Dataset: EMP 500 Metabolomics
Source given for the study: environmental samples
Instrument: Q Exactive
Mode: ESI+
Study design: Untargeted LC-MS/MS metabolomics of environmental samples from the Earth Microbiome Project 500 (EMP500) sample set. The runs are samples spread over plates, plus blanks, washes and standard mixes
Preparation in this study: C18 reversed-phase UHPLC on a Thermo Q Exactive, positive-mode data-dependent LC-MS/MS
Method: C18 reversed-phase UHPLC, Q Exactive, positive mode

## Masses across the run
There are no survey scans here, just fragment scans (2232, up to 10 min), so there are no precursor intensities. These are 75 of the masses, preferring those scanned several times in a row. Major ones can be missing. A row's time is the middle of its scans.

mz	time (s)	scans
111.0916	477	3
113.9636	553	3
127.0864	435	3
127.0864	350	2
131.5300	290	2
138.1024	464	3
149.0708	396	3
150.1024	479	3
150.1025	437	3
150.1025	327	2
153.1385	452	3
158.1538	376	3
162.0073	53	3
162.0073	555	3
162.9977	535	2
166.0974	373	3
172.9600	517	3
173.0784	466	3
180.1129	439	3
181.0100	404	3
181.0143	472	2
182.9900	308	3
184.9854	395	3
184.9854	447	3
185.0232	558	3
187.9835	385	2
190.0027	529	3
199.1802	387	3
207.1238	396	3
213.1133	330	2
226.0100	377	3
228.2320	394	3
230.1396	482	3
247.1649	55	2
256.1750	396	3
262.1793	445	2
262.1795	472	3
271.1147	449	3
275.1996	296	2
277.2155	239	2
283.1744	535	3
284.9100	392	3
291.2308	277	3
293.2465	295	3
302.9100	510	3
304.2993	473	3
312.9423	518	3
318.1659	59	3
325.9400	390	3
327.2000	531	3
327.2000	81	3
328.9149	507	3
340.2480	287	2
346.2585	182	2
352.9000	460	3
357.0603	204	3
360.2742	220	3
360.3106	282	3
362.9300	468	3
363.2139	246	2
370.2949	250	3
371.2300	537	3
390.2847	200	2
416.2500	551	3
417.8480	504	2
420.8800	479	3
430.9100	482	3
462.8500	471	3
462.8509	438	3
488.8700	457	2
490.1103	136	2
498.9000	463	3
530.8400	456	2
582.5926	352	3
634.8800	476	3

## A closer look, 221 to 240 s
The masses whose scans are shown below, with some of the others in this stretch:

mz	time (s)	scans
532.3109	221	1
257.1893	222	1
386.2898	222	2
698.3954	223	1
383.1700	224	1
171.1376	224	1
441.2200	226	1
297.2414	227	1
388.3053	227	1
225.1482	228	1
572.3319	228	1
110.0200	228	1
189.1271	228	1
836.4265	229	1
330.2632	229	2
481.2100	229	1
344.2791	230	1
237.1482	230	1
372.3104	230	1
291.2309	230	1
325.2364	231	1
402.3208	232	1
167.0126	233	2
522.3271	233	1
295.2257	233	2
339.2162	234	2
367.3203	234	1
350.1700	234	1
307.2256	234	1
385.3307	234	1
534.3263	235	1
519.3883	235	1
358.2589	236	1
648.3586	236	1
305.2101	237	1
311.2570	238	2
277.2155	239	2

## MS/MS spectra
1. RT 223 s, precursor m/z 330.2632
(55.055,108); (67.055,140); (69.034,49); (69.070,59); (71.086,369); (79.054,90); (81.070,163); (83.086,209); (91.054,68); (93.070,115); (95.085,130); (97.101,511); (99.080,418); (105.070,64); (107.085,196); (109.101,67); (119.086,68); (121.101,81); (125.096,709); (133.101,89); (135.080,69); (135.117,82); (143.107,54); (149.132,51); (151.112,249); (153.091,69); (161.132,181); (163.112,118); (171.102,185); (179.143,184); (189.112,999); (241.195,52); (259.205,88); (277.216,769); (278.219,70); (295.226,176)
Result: Ion C18H36NO4+, likely [M+NH4]+ of C18H32O4; structure open. Estimated probability 0.98. Class: Fatty Acyls.
Assigned peaks:
- 55.055: C4H7+
- 67.055: C5H7+
- 69.034: C4H5O+
- 69.070: C5H9+
- 71.086: C5H11+
- 79.054: C6H7+
- 81.070: C6H9+
- 83.086: C6H11+
- 91.054: C7H7+
- 93.070: C7H9+
- 95.085: C7H11+
- 97.101: C7H13+
- 99.080: C6H11O+
- 105.070: C8H9+
- 107.085: C8H11+
- 109.101: C8H13+
- 119.086: C9H11+
- 121.101: C9H13+
- 125.096: C8H13O+
- 133.101: C10H13+
- 135.080: C9H11O+
- 135.117: C10H15+
- 143.107: C8H15O2+
- 149.132: C11H17+
- 151.112: C10H15O+
- 153.091: C9H13O2+
- 161.132: C12H17+
- 163.112: C11H15O+
- 171.102: C9H15O3+
- 179.143: C12H19O+
- 189.112: C9H17O4+
- 241.195: C18H25+
- 259.205: C18H27O+
- 277.216: C18H29O2+ (2 H2O + NH3 lost)
- 295.226: C18H31O3+ (H2O + NH3 lost)

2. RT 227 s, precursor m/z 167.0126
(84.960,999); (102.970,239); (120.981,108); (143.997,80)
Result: Likely inorganic or metal-containing ion. Estimated probability 0.80.

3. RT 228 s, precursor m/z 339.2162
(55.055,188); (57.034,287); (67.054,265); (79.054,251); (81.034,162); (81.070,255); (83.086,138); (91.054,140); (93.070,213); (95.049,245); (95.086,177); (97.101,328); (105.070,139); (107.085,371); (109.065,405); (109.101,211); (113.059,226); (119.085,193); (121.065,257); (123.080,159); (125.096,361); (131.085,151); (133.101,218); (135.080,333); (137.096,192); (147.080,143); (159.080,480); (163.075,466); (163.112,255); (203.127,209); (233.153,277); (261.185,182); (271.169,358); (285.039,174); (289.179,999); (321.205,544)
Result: The ion is C19H31O5+. Estimated probability 1.00.
Assigned peaks:
- 55.055: C4H7+
- 57.034: C3H5O+
- 67.054: C5H7+
- 79.054: C6H7+
- 81.034: C5H5O+
- 81.070: C6H9+
- 83.086: C6H11+
- 91.054: C7H7+
- 93.070: C7H9+
- 95.049: C6H7O+
- 95.086: C7H11+
- 97.101: C7H13+
- 105.070: C8H9+
- 107.085: C8H11+
- 109.065: C7H9O+
- 109.101: C8H13+
- 113.059: C6H9O2+
- 119.085: C9H11+
- 121.065: C8H9O+
- 123.080: C8H11O+
- 125.096: C8H13O+
- 131.085: C10H11+
- 133.101: C10H13+
- 135.080: C9H11O+
- 137.096: C9H13O+
- 147.080: C10H11O+
- 159.080: C11H11O+
- 163.075: C10H11O2+
- 163.112: C11H15O+
- 203.127: C10H19O4+
- 233.153: C15H21O2+
- 261.185: C17H25O2+ (C2H6O3 lost)
- 271.169: C18H23O2+
- 289.179: C18H25O3+
- 321.205: C19H29O4+ (H2O lost)

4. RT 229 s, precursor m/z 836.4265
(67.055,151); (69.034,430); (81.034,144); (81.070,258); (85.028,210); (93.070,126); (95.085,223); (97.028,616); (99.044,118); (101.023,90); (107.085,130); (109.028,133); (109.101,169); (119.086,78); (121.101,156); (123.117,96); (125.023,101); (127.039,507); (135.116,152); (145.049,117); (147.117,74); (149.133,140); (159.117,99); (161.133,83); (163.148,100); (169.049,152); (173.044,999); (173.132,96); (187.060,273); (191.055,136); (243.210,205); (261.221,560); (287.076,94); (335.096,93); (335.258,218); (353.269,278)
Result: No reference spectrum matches. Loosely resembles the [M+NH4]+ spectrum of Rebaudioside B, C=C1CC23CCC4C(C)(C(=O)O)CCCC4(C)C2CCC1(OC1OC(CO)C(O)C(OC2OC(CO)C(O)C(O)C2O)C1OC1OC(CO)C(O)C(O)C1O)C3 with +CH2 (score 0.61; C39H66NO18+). Formula: undetermined. Small ions: 173.132 C13H17+, 163.148 C12H19+, 161.133 C12H17+, 159.117 C12H15+, 149.133 C11H17+, 147.117 C11H15+, 135.116 C10H15+, 123.117 C9H15+, 121.101 C9H13+, 119.086 C9H11+, 109.101 C8H13+, 107.085 C8H11+, 101.023 C4H5O3+, 95.085 C7H11+, 93.070 C7H9+, 85.028 C4H5O2+, 81.070 C6H9+, 67.055 C5H7+.

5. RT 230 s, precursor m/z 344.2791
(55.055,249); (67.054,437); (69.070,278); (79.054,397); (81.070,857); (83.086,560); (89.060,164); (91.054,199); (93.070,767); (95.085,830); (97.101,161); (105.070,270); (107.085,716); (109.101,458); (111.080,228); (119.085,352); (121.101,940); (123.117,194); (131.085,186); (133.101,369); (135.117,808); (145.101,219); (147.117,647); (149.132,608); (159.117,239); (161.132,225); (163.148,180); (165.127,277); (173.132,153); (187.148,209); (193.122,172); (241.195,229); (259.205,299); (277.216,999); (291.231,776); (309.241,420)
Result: Ion C19H38NO4+, likely [M+NH4]+ of C19H34O4; structure open. Estimated probability 0.94.
Assigned peaks:
- 55.055: C4H7+
- 67.054: C5H7+
- 69.070: C5H9+
- 79.054: C6H7+
- 81.070: C6H9+
- 83.086: C6H11+
- 91.054: C7H7+
- 93.070: C7H9+
- 95.085: C7H11+
- 97.101: C7H13+
- 105.070: C8H9+
- 107.085: C8H11+
- 109.101: C8H13+
- 111.080: C7H11O+
- 119.085: C9H11+
- 121.101: C9H13+
- 123.117: C9H15+
- 131.085: C10H11+
- 133.101: C10H13+
- 135.117: C10H15+
- 145.101: C11H13+
- 147.117: C11H15+
- 149.132: C11H17+
- 159.117: C12H15+
- 161.132: C12H17+
- 163.148: C12H19+
- 165.127: C11H17O+
- 173.132: C13H17+
- 187.148: C14H19+
- 241.195: C18H25+
- 259.205: C18H27O+
- 277.216: C18H29O2+
- 291.231: C19H31O2+ (2 H2O + NH3 lost)
- 309.241: C19H33O3+ (H2O + NH3 lost)

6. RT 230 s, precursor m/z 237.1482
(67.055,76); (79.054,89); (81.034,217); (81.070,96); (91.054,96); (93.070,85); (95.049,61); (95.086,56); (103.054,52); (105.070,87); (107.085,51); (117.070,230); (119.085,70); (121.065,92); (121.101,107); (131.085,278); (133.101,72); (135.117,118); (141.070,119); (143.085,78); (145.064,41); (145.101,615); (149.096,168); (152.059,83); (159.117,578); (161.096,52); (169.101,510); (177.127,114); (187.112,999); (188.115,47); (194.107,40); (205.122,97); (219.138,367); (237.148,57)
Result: The ion is C14H21O3+. Estimated probability 1.00.
Assigned peaks:
- 67.055: C5H7+
- 79.054: C6H7+
- 81.034: C5H5O+
- 81.070: C6H9+
- 91.054: C7H7+
- 93.070: C7H9+
- 95.049: C6H7O+
- 95.086: C7H11+
- 103.054: C8H7+
- 105.070: C8H9+
- 107.085: C8H11+
- 117.070: C9H9+
- 119.085: C9H11+
- 121.065: C8H9O+
- 121.101: C9H13+
- 131.085: C10H11+
- 133.101: C10H13+
- 135.117: C10H15+
- 141.070: C11H9+
- 143.085: C11H11+
- 145.101: C11H13+ (C3H8O3 lost)
- 149.096: C10H13O+ (C4H8O2 lost)
- 159.117: C12H15+ (C2H6O3 lost)
- 161.096: C11H13O+ (C3H8O2 lost)
- 169.101: C13H13+
- 177.127: C12H17O+ (C2H4O2 lost)
- 187.112: C13H15O+
- 205.122: C13H17O2+ (CH4O lost)
- 219.138: C14H19O2+ (H2O lost)
- 237.148: C14H21O3+ precursor

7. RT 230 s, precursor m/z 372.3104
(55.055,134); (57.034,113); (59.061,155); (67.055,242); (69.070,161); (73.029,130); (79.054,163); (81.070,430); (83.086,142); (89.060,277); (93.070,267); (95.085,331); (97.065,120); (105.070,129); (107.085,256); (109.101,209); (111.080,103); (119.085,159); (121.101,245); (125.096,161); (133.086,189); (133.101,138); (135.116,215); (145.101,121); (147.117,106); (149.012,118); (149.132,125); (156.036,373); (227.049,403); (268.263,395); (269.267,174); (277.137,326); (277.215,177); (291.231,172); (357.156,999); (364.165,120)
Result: The ion is C21H42NO4+. Estimated probability 0.93.
Assigned peaks:
- 55.055: C4H7+
- 57.034: C3H5O+
- 67.055: C5H7+
- 69.070: C5H9+
- 73.029: C3H5O2+
- 79.054: C6H7+
- 81.070: C6H9+
- 83.086: C6H11+
- 93.070: C7H9+
- 95.085: C7H11+
- 97.065: C6H9O+
- 105.070: C8H9+
- 107.085: C8H11+
- 109.101: C8H13+
- 111.080: C7H11O+
- 119.085: C9H11+
- 121.101: C9H13+
- 125.096: C8H13O+
- 133.101: C10H13+
- 135.116: C10H15+
- 145.101: C11H13+
- 147.117: C11H15+
- 149.132: C11H17+
- 268.263: C17H34NO+
- 277.215: C18H29O2+
- 291.231: C19H31O2+

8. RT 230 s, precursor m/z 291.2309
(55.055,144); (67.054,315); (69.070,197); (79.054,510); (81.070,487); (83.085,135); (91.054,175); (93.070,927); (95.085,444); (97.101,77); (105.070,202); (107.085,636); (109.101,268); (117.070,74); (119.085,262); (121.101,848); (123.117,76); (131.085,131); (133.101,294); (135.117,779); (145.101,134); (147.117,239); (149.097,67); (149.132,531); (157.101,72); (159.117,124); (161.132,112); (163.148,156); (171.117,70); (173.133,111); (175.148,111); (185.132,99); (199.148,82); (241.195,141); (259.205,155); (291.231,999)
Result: Elutes with scan 5, and together they fit one molecule, C19H34O4, as [M+NH4]+ there and [M+H-2H2O]+ here. The ion is then C19H31O2+.
Assigned peaks:
- 55.055: C4H7+
- 67.054: C5H7+
- 69.070: C5H9+
- 79.054: C6H7+
- 81.070: C6H9+
- 83.085: C6H11+
- 91.054: C7H7+
- 93.070: C7H9+
- 95.085: C7H11+
- 97.101: C7H13+
- 105.070: C8H9+
- 107.085: C8H11+
- 109.101: C8H13+
- 117.070: C9H9+
- 119.085: C9H11+
- 121.101: C9H13+
- 123.117: C9H15+
- 131.085: C10H11+
- 133.101: C10H13+
- 135.117: C10H15+
- 145.101: C11H13+
- 147.117: C11H15+
- 149.097: C10H13O+
- 149.132: C11H17+
- 157.101: C12H13+
- 159.117: C12H15+
- 161.132: C12H17+
- 163.148: C12H19+
- 173.133: C13H17+
- 175.148: C13H19+
- 241.195: C18H25+
- 259.205: C18H27O+ (CH4O lost)
- 291.231: C19H31O2+ precursor

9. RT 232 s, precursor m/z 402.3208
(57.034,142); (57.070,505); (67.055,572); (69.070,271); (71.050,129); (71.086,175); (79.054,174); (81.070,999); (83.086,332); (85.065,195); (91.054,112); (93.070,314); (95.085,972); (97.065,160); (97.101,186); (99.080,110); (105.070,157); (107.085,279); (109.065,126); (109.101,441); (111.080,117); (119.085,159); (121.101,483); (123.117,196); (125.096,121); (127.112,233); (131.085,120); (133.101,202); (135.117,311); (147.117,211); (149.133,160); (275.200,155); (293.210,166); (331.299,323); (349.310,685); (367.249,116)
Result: Ion C22H44NO5+, likely [M+NH4]+ of C22H40O5; structure open. This scan alone may not settle the call. Estimated probability 0.72.
Assigned peaks:
- 57.034: C3H5O+
- 57.070: C4H9+
- 67.055: C5H7+
- 69.070: C5H9+
- 71.050: C4H7O+
- 71.086: C5H11+
- 79.054: C6H7+
- 81.070: C6H9+
- 83.086: C6H11+
- 85.065: C5H9O+
- 91.054: C7H7+
- 93.070: C7H9+
- 95.085: C7H11+
- 97.065: C6H9O+
- 97.101: C7H13+
- 99.080: C6H11O+
- 105.070: C8H9+
- 107.085: C8H11+
- 109.065: C7H9O+
- 109.101: C8H13+
- 111.080: C7H11O+
- 119.085: C9H11+
- 121.101: C9H13+
- 123.117: C9H15+
- 125.096: C8H13O+
- 127.112: C8H15O+
- 131.085: C10H11+
- 133.101: C10H13+
- 135.117: C10H15+
- 147.117: C11H15+
- 149.133: C11H17+

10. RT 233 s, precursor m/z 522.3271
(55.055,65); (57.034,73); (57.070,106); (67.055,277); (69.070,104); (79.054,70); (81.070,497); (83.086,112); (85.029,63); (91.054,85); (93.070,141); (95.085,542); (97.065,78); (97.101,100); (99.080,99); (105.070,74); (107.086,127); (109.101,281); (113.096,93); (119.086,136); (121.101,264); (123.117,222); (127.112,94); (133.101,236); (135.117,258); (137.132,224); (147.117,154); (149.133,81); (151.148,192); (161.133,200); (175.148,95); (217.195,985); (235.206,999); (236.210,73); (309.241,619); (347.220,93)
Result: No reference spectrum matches. Ranked ion formulas (unconfirmed): C25H48NO10+ 0.39. Small ions: 161.133 C12H17+, 151.148 C11H19+, 149.133 C11H17+, 147.117 C11H15+, 137.132 C10H17+, 135.117 C10H15+, 133.101 C10H13+, 123.117 C9H15+, 121.101 C9H13+, 119.086 C9H11+, 109.101 C8H13+, 107.086 C8H11+, 105.070 C8H9+, 97.101 C7H13+, 95.085 C7H11+, 93.070 C7H9+, 91.054 C7H7+, 85.029 C4H5O2+, 83.086 C6H11+, 81.070 C6H9+, 79.054 C6H7+, 69.070 C5H9+, 67.055 C5H7+, 57.070 C4H9+, 57.034 C3H5O+, 55.055 C4H7+.

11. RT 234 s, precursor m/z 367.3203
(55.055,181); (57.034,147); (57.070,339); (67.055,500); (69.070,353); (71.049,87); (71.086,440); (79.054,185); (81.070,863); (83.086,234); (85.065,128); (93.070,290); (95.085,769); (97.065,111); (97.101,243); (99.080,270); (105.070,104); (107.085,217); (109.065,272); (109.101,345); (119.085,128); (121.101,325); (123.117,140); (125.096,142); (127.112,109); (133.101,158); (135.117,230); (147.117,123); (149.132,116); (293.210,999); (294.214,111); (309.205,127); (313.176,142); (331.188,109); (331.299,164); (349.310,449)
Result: Ion C23H43O3+, likely [M+H]+ of C23H42O3; structure open. Estimated probability 0.71.
Assigned peaks:
- 55.055: C4H7+
- 57.034: C3H5O+
- 57.070: C4H9+
- 67.055: C5H7+
- 69.070: C5H9+
- 71.049: C4H7O+
- 71.086: C5H11+
- 79.054: C6H7+
- 81.070: C6H9+
- 83.086: C6H11+
- 85.065: C5H9O+
- 93.070: C7H9+
- 95.085: C7H11+
- 97.065: C6H9O+
- 97.101: C7H13+
- 99.080: C6H11O+
- 105.070: C8H9+
- 107.085: C8H11+
- 109.065: C7H9O+
- 109.101: C8H13+
- 119.085: C9H11+
- 121.101: C9H13+
- 123.117: C9H15+
- 125.096: C8H13O+
- 127.112: C8H15O+
- 133.101: C10H13+
- 135.117: C10H15+
- 147.117: C11H15+
- 149.132: C11H17+
- 331.299: C23H39O+ (2 H2O lost)
- 349.310: C23H41O2+ (H2O lost)

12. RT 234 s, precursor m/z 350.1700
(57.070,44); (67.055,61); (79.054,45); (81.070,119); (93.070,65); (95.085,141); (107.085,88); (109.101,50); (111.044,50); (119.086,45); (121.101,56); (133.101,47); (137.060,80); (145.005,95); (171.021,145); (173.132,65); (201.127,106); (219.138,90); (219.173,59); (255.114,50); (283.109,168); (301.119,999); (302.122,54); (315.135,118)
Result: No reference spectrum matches. Ranked ion formulas (unconfirmed): C17H24N3O5+ 0.31. Mass differences fit H2O + NH3 to 315.135. Small ions: 173.132 C13H17+, 121.101 C9H13+, 109.101 C8H13+, 107.085 C8H11+, 95.085 C7H11+, 93.070 C7H9+, 81.070 C6H9+, 67.055 C5H7+.

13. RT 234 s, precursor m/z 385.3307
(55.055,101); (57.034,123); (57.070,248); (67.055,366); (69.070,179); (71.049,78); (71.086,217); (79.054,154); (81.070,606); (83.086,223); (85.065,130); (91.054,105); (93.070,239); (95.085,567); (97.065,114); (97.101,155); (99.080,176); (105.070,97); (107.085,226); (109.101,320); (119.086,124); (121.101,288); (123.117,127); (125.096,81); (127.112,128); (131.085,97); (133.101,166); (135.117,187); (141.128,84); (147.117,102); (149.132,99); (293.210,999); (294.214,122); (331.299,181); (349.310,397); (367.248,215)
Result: Ion formula probably C23H45O4+. Estimated probability 0.65.
Assigned peaks:
- 55.055: C4H7+
- 57.034: C3H5O+
- 57.070: C4H9+
- 67.055: C5H7+
- 69.070: C5H9+
- 71.049: C4H7O+
- 71.086: C5H11+
- 79.054: C6H7+
- 81.070: C6H9+
- 83.086: C6H11+
- 85.065: C5H9O+
- 91.054: C7H7+
- 93.070: C7H9+
- 95.085: C7H11+
- 97.065: C6H9O+
- 97.101: C7H13+
- 99.080: C6H11O+
- 105.070: C8H9+
- 107.085: C8H11+
- 109.101: C8H13+
- 119.086: C9H11+
- 121.101: C9H13+
- 123.117: C9H15+
- 125.096: C8H13O+
- 127.112: C8H15O+
- 131.085: C10H11+
- 133.101: C10H13+
- 135.117: C10H15+
- 141.128: C9H17O+
- 147.117: C11H15+
- 149.132: C11H17+
- 331.299: C23H39O+ (3 H2O lost)
- 349.310: C23H41O2+ (2 H2O lost)

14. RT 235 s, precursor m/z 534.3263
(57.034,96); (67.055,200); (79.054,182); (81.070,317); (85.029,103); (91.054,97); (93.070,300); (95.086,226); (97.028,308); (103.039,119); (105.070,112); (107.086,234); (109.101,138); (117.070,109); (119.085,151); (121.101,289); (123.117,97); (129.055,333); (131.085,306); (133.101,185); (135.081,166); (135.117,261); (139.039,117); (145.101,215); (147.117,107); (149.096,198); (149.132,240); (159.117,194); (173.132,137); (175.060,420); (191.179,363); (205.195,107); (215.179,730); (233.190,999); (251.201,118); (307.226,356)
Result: Ion formula probably C26H48NO10+. Estimated probability 0.60.
Assigned peaks:
- 57.034: C3H5O+
- 67.055: C5H7+
- 79.054: C6H7+
- 81.070: C6H9+
- 85.029: C4H5O2+
- 91.054: C7H7+
- 93.070: C7H9+
- 95.086: C7H11+
- 97.028: C5H5O2+
- 103.039: C4H7O3+
- 105.070: C8H9+
- 107.086: C8H11+
- 109.101: C8H13+
- 117.070: C9H9+
- 119.085: C9H11+
- 121.101: C9H13+
- 123.117: C9H15+
- 129.055: C6H9O3+
- 131.085: C10H11+
- 133.101: C10H13+
- 135.081: C9H11O+
- 135.117: C10H15+
- 139.039: C7H7O3+
- 145.101: C11H13+
- 147.117: C11H15+
- 149.096: C10H13O+
- 149.132: C11H17+
- 159.117: C12H15+
- 173.132: C13H17+
- 175.060: C7H11O5+
- 191.179: C14H23+
- 205.195: C15H25+
- 215.179: C16H23+
- 233.190: C16H25O+
- 251.201: C16H27O2+
- 307.226: C19H31O3+

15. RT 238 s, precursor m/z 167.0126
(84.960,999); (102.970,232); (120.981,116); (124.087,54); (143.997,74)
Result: Likely inorganic or metal-containing ion. Estimated probability 0.80.

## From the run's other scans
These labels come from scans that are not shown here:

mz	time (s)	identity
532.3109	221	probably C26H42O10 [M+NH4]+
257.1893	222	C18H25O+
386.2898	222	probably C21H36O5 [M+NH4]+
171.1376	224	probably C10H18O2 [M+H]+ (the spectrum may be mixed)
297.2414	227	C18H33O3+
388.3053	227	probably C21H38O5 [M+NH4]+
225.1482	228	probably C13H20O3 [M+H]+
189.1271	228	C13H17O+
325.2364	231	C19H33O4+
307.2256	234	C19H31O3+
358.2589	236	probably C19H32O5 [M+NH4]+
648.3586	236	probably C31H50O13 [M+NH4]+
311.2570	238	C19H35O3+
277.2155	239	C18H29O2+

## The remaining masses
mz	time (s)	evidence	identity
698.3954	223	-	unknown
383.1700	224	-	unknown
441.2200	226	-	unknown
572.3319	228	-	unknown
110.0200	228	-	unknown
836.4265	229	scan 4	unknown
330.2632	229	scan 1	probably C18H32O4 [M+NH4]+
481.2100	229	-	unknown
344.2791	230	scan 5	probably C19H34O4 [M+NH4]+
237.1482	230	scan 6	C14H21O3+
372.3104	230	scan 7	C21H42NO4+
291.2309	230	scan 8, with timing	probably [M+H-2H2O]+ of the molecule that gives 344.2791 (C19H34O4)
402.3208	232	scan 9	probably C22H40O5 [M+NH4]+
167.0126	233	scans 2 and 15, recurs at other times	probably an inorganic or metal-containing ion (perhaps background, or a peak's tail)
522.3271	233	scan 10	unknown
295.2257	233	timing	probably [M+H-H2O]+ of the molecule that gives 330.2632 (C18H32O4)
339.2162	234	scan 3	C19H31O5+
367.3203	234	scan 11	probably C23H42O3 [M+H]+
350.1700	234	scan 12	unknown
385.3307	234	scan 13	tentatively C23H45O4+
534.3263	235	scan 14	tentatively C26H48NO10+
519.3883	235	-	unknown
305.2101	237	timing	probably [M+H-2H2O]+ of the molecule that gives 358.2589 (C19H32O5)

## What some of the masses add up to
- At 229 s, 2 masses probably come from one molecule, C18H32O4: 330.2632 [M+NH4]+ and 295.2257 [M+H-H2O]+.
- At 230 s, 2 masses probably come from one molecule, C19H34O4: 344.2791 [M+NH4]+ and 291.2309 [M+H-2H2O]+.
- At 236 s, 2 masses probably come from one molecule, C19H32O5: 358.2589 [M+NH4]+ and 305.2101 [M+H-2H2O]+.